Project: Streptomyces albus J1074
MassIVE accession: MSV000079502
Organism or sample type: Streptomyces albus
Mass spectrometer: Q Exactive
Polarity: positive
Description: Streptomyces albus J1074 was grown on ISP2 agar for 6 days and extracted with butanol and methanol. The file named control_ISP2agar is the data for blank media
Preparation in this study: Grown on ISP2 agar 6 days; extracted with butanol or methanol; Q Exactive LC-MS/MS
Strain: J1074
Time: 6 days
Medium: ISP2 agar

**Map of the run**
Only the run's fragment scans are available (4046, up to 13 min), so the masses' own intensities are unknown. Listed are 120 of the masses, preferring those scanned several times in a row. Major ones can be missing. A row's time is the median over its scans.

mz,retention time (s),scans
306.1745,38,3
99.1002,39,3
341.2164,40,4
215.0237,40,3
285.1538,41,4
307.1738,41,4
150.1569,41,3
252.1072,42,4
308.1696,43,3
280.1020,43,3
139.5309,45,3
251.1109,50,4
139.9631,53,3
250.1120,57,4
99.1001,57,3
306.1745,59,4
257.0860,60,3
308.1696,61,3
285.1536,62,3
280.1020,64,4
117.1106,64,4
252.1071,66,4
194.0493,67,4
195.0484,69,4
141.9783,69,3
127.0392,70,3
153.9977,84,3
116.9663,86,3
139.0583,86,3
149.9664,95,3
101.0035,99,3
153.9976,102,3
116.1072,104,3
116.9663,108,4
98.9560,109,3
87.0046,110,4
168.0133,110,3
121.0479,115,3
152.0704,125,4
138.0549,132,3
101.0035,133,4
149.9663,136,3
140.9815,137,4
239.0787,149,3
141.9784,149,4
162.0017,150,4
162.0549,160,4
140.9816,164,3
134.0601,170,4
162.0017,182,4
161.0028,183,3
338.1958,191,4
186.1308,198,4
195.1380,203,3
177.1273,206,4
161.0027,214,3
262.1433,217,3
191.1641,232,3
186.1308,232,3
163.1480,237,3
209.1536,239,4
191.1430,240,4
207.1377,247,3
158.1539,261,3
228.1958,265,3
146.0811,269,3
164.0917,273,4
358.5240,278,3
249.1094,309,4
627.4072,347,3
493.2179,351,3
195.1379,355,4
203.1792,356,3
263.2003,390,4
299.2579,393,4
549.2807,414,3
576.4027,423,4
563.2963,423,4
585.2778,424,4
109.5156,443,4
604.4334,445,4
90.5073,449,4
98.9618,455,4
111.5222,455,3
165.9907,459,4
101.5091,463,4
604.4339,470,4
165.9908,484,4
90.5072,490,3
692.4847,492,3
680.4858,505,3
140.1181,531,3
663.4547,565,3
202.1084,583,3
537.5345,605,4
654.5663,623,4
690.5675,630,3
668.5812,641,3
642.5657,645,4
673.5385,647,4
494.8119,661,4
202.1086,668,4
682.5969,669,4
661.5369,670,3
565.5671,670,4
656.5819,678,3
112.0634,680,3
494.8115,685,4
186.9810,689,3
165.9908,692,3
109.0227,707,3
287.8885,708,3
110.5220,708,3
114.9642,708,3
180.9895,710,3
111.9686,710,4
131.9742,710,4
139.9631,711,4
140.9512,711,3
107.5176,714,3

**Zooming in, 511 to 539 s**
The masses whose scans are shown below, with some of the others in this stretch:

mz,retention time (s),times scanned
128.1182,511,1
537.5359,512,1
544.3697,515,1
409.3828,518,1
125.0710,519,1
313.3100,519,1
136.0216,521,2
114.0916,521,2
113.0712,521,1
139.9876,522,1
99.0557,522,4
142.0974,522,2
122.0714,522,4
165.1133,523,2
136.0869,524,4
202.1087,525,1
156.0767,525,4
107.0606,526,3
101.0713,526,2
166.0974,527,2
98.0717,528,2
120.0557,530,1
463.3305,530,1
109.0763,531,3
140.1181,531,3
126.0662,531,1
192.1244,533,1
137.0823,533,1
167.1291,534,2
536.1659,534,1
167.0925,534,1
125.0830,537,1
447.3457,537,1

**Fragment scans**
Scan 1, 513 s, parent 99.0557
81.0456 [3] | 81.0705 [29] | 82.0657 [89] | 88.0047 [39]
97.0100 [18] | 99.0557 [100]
Composition C4H7N2O+; not identified further. Possibly formed in the source. Some main peaks are unassigned, so the spectrum may be mixed.

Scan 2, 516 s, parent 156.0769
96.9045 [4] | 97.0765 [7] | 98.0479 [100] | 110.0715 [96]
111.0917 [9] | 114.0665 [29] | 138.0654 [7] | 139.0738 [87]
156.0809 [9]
Ion C6H10N3O2+, likely [M+H]+ of C6H9N3O2; structure open. (p = 0.84).
Fragment ions:
  97.0765: C5H9N2+ (CHNO2 lost)
  110.0715: C5H8N3+ (CH2O2 lost)
  114.0665: C4H8N3O+ (C2H2O lost)
  139.0738: C6H9N3O+•
Structure candidates for C6H9N3O2 [M+H]+, most likely first:
  1-hydroxy-4-methoxy-6-methylpyrimidin-2-imine, COc1cc(C)n(O)c(=N)n1 0.10
  other 0.90

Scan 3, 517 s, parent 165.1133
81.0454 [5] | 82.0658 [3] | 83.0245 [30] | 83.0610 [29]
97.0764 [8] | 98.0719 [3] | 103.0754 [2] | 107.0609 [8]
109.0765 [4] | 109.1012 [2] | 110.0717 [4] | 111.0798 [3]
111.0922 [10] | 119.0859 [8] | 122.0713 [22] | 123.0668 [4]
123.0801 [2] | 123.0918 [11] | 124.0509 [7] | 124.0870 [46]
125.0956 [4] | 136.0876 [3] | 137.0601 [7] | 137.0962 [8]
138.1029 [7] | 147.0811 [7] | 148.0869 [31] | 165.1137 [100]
Composition C8H13N4+; not identified further. (p = 1.00).
Fragment ions:
  81.0454: C4H5N2+ (C4H8N2 lost)
  82.0658: C5H8N+ (C3H5N3 lost)
  83.0610: C4H7N2+ (C4H6N2 lost)
  97.0764: C5H9N2+ (C3H4N2 lost)
  98.0719: C4H8N3+ (C4H5N lost)
  107.0609: C6H7N2+ (C2H6N2 lost)
  109.0765: C6H9N2+ (C2H4N2 lost)
  110.0717: C5H8N3+ (C3H5N lost)
  111.0922: C6H11N2+ (C2H2N2 lost)
  122.0713: C6H8N3+ (C2H5N lost)
  123.0668: C5H7N4+ (C3H6 lost)
  123.0918: C7H11N2+ (CH2N2 lost)
  124.0870: C6H10N3+ (C2H3N lost)
  136.0876: C7H10N3+ (CH3N lost)
  138.1029: C7H12N3+ (HCN lost)
  148.0869: C8H10N3+ (NH3 lost)
  165.1137: C8H13N4+ precursor

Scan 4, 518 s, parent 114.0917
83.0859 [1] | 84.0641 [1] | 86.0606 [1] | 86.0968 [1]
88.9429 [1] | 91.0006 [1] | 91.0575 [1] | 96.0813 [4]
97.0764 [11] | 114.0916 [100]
Best ion formula, uncertain: C6H12NO+. This scan alone may not settle the call.

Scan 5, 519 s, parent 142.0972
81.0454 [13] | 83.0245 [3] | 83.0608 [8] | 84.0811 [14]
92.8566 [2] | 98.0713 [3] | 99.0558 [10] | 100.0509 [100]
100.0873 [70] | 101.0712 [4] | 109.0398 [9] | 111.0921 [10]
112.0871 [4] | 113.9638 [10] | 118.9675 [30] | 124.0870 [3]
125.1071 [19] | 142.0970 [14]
Ion C6H12N3O+, likely [M+H]+ of C6H11N3O; structure open. (p = 0.85).
Fragment ions:
  81.0454: C4H5N2+ (C2H7NO lost)
  83.0608: C4H7N2+ (C2H5NO lost)
  84.0811: C5H10N+ (CH2N2O lost)
  99.0558: C4H7N2O+ (C2H5N lost)
  100.0509: C3H6N3O+ (C3H6 lost)
  100.0873: C4H10N3+ (C2H2O lost)
  101.0712: C4H9N2O+ (C2H3N lost)
  142.0970: C6H12N3O+ precursor

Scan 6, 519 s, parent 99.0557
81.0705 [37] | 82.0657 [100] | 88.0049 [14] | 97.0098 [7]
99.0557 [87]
Composition C4H7N2O+; not identified further. Possibly formed in the source. Some main peaks are unassigned, so the spectrum may be mixed.

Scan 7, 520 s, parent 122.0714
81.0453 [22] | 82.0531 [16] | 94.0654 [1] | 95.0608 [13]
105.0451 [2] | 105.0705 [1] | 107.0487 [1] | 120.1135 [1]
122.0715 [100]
Composition C6H8N3+; not identified further. (p = 1.00).
Fragment ions:
  81.0453: C4H5N2+ (C2H3N lost)
  95.0608: C5H7N2+ (HCN lost)
  105.0451: C6H5N2+ (NH3 lost)
  122.0715: C6H8N3+ precursor

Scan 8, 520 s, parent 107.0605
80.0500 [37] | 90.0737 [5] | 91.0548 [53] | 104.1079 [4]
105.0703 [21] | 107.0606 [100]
Best ion formula, uncertain: C6H7N2+. Possibly formed in the source.

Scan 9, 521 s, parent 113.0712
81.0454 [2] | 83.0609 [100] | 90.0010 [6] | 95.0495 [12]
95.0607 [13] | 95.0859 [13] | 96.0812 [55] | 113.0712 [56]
Ion C5H9N2O+, likely [M+H]+ of C5H8N2O; structure open. (p = 0.85).
Fragment ions:
  83.0609: C4H7N2+ (CH2O lost)
  95.0607: C5H7N2+ (H2O lost)
  113.0712: C5H9N2O+ precursor
Structure candidates for C5H8N2O [M+H]+, most likely first:
  (1-methylpyrazol-4-yl)methanol, Cn1cc(CO)cn1 0.07
  2H-pyrimidin-1-ylmethanol, OCN1C=CC=NC1 0.05
  (2-methylpyrazol-3-yl)methanol, Cn1nccc1CO 0.04
  (4-methylpyrazol-1-yl)methanol, Cc1cnn(CO)c1 0.04
  other 0.80

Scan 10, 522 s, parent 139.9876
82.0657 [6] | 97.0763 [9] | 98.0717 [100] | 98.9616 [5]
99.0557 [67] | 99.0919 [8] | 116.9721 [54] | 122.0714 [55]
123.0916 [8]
Unassigned.

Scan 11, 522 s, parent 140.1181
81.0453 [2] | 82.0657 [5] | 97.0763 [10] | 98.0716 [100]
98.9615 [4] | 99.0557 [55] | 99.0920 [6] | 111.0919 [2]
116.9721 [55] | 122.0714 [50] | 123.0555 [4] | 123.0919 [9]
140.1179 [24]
Composition C7H14N3+; not identified further.

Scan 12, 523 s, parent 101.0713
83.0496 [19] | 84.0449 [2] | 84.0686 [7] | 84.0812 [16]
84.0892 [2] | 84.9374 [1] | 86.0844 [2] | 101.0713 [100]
By mass alone: 84.0449 C4H6NO+.

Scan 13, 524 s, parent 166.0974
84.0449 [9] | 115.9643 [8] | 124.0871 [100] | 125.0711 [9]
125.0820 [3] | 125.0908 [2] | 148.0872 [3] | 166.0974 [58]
Composition C8H12N3O+; not identified further. (p = 1.00).
Fragment ions:
  84.0449: C4H6NO+ (C4H6N2 lost)
  124.0871: C6H10N3+ (C2H2O lost)
  125.0711: C6H9N2O+ (C2H3N lost)
  166.0974: C8H12N3O+ precursor

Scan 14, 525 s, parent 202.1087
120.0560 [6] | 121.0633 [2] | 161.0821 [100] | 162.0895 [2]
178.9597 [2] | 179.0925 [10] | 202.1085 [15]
Composition C10H12N5+; not identified further. (p = 1.00).
Fragment ions:
  120.0560: C6H6N3+ (C4H6N2 lost)
  161.0821: C8H9N4+ (C2H3N lost)
  202.1085: C10H12N5+ precursor

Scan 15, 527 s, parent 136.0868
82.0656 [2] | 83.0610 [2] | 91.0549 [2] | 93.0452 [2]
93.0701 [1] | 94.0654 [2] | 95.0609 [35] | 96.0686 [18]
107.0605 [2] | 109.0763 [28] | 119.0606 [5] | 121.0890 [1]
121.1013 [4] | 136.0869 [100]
Composition C7H10N3+; not identified further. (p = 1.00).
Fragment ions:
  82.0656: C5H8N+ (C2H2N2 lost)
  83.0610: C4H7N2+ (C3H3N lost)
  93.0452: C5H5N2+ (C2H5N lost)
  94.0654: C6H8N+ (CH2N2 lost)
  95.0609: C5H7N2+ (C2H3N lost)
  107.0605: C6H7N2+ (CH3N lost)
  109.0763: C6H9N2+ (HCN lost)
  119.0606: C7H7N2+ (NH3 lost)
  136.0869: C7H10N3+ precursor

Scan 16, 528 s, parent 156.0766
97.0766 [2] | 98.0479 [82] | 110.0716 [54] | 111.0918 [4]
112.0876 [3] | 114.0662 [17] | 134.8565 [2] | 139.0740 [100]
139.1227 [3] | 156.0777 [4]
Ion C6H10N3O2+, likely [M+H]+ of C6H9N3O2; structure open. (p = 0.86).
Fragment ions:
  110.0716: C5H8N3+ (CH2O2 lost)
  114.0662: C4H8N3O+ (C2H2O lost)
  139.0740: C6H9N3O+•
  156.0777: C6H10N3O2+ precursor

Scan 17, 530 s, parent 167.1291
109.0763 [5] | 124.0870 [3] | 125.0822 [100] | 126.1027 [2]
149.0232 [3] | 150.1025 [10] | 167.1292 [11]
Ion C8H15N4+, likely [M+H]+ of C8H14N4; structure open. (p = 0.88).
Fragment ions:
  109.0763: C6H9N2+ (C2H6N2 lost)
  125.0822: C5H9N4+ (C3H6 lost)
  150.1025: C8H12N3+ (NH3 lost)
  167.1292: C8H15N4+ precursor

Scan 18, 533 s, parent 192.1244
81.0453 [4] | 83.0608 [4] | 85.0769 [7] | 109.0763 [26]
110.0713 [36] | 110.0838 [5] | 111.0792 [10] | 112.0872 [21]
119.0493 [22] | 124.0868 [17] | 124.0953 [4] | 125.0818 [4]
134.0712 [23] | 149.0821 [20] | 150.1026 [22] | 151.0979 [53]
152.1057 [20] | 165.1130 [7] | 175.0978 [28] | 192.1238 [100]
Composition C9H14N5+; not identified further. (p = 0.98).
Fragment ions:
  81.0453: C4H5N2+ (C5H9N3 lost)
  83.0608: C4H7N2+ (C5H7N3 lost)
  85.0769: C4H9N2+ (C5H5N3 lost)
  109.0763: C6H9N2+ (C3H5N3 lost)
  110.0713: C5H8N3+ (C4H6N2 lost)
  112.0872: C5H10N3+ (C4H4N2 lost)
  124.0868: C6H10N3+ (C3H4N2 lost)
  125.0818: C5H9N4+ (C4H5N lost)
  134.0712: C7H8N3+ (C2H6N2 lost)
  149.0821: C7H9N4+ (C2H5N lost)
  150.1026: C8H12N3+ (CH2N2 lost)
  151.0979: C7H11N4+ (C2H3N lost)
  152.1057: C7H12N4+•
  165.1130: C8H13N4+ (HCN lost)
  175.0978: C9H11N4+ (NH3 lost)
  192.1238: C9H14N5+ precursor

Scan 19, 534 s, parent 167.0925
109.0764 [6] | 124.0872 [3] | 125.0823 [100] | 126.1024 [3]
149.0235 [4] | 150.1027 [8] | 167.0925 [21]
Ion C7H11N4O+, likely [M+H]+ of C7H10N4O; structure open. (p = 0.94).
Fragment ions:
  109.0764: C6H9N2+ (CH2N2O lost)
  125.0823: C5H9N4+ (C2H2O lost)
  167.0925: C7H11N4O+ precursor
Structure candidates for C7H10N4O [M+H]+, most likely first:
  CC(=O)Nc1nc(C)nc(C)n1 (in silico) 0.06
  CC(=O)Nc1nnc(C)c(C)n1 (in silico) 0.05
  N-[6-(methylamino)pyrimidin-4-yl]acetamide, CNc1cc(NC(C)=O)ncn1 0.04
  other 0.85

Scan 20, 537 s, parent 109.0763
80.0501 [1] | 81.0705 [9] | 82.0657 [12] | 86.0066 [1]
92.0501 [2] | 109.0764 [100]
Ion C6H9N2+, likely [M+H]+ of C6H8N2; structure open. (p = 0.97).
Fragment ions:
  80.0501: C5H6N+ (CH3N lost)
  82.0657: C5H8N+ (HCN lost)
  92.0501: C6H6N+ (NH3 lost)
  109.0764: C6H9N2+ precursor
Structure candidates for C6H8N2 [M+H]+, most likely first:
  Adiponitrile, N#CCCCCC#N 0.19
  other 0.81

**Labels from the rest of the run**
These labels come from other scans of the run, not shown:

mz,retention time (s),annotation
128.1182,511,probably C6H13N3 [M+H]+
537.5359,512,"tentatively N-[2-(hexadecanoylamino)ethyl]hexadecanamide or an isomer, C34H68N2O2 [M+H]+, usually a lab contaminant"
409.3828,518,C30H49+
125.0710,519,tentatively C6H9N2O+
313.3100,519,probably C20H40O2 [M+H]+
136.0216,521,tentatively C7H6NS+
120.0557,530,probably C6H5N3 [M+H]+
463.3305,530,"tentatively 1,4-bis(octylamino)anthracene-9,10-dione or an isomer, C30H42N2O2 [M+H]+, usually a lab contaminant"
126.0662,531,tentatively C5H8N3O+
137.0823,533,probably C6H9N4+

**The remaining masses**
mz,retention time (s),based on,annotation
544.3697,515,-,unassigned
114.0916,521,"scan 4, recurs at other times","tentatively C6H12NO+ (perhaps background, or a peak's tail)"
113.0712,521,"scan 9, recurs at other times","probably C5H8N2O [M+H]+ (perhaps background, or a peak's tail)"
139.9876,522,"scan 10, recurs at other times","unassigned (perhaps background, or a peak's tail)"
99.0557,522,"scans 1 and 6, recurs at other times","probably C4H7N2O+ (the spectrum may be mixed) (perhaps background, or a peak's tail)"
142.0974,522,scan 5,probably C6H11N3O [M+H]+
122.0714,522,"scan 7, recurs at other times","C6H8N3+ (perhaps background, or a peak's tail)"
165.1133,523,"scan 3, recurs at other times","C8H13N4+ (perhaps background, or a peak's tail)"
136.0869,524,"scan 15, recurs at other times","C7H10N3+ (perhaps background, or a peak's tail)"
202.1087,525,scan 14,C10H12N5+
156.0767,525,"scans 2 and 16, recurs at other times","probably C6H9N3O2 [M+H]+ (perhaps background, or a peak's tail)"
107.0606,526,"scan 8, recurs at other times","tentatively C6H7N2+ (perhaps background, or a peak's tail)"
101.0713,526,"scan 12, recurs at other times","unassigned (perhaps background, or a peak's tail)"
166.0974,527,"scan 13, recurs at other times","C8H12N3O+ (perhaps background, or a peak's tail)"
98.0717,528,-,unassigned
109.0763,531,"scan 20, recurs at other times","probably C6H8N2 [M+H]+ (perhaps background, or a peak's tail)"
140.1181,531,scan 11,probably C7H14N3+
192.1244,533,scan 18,C9H14N5+
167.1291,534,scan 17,probably C8H14N4 [M+H]+
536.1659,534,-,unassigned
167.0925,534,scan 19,probably C7H10N4O [M+H]+
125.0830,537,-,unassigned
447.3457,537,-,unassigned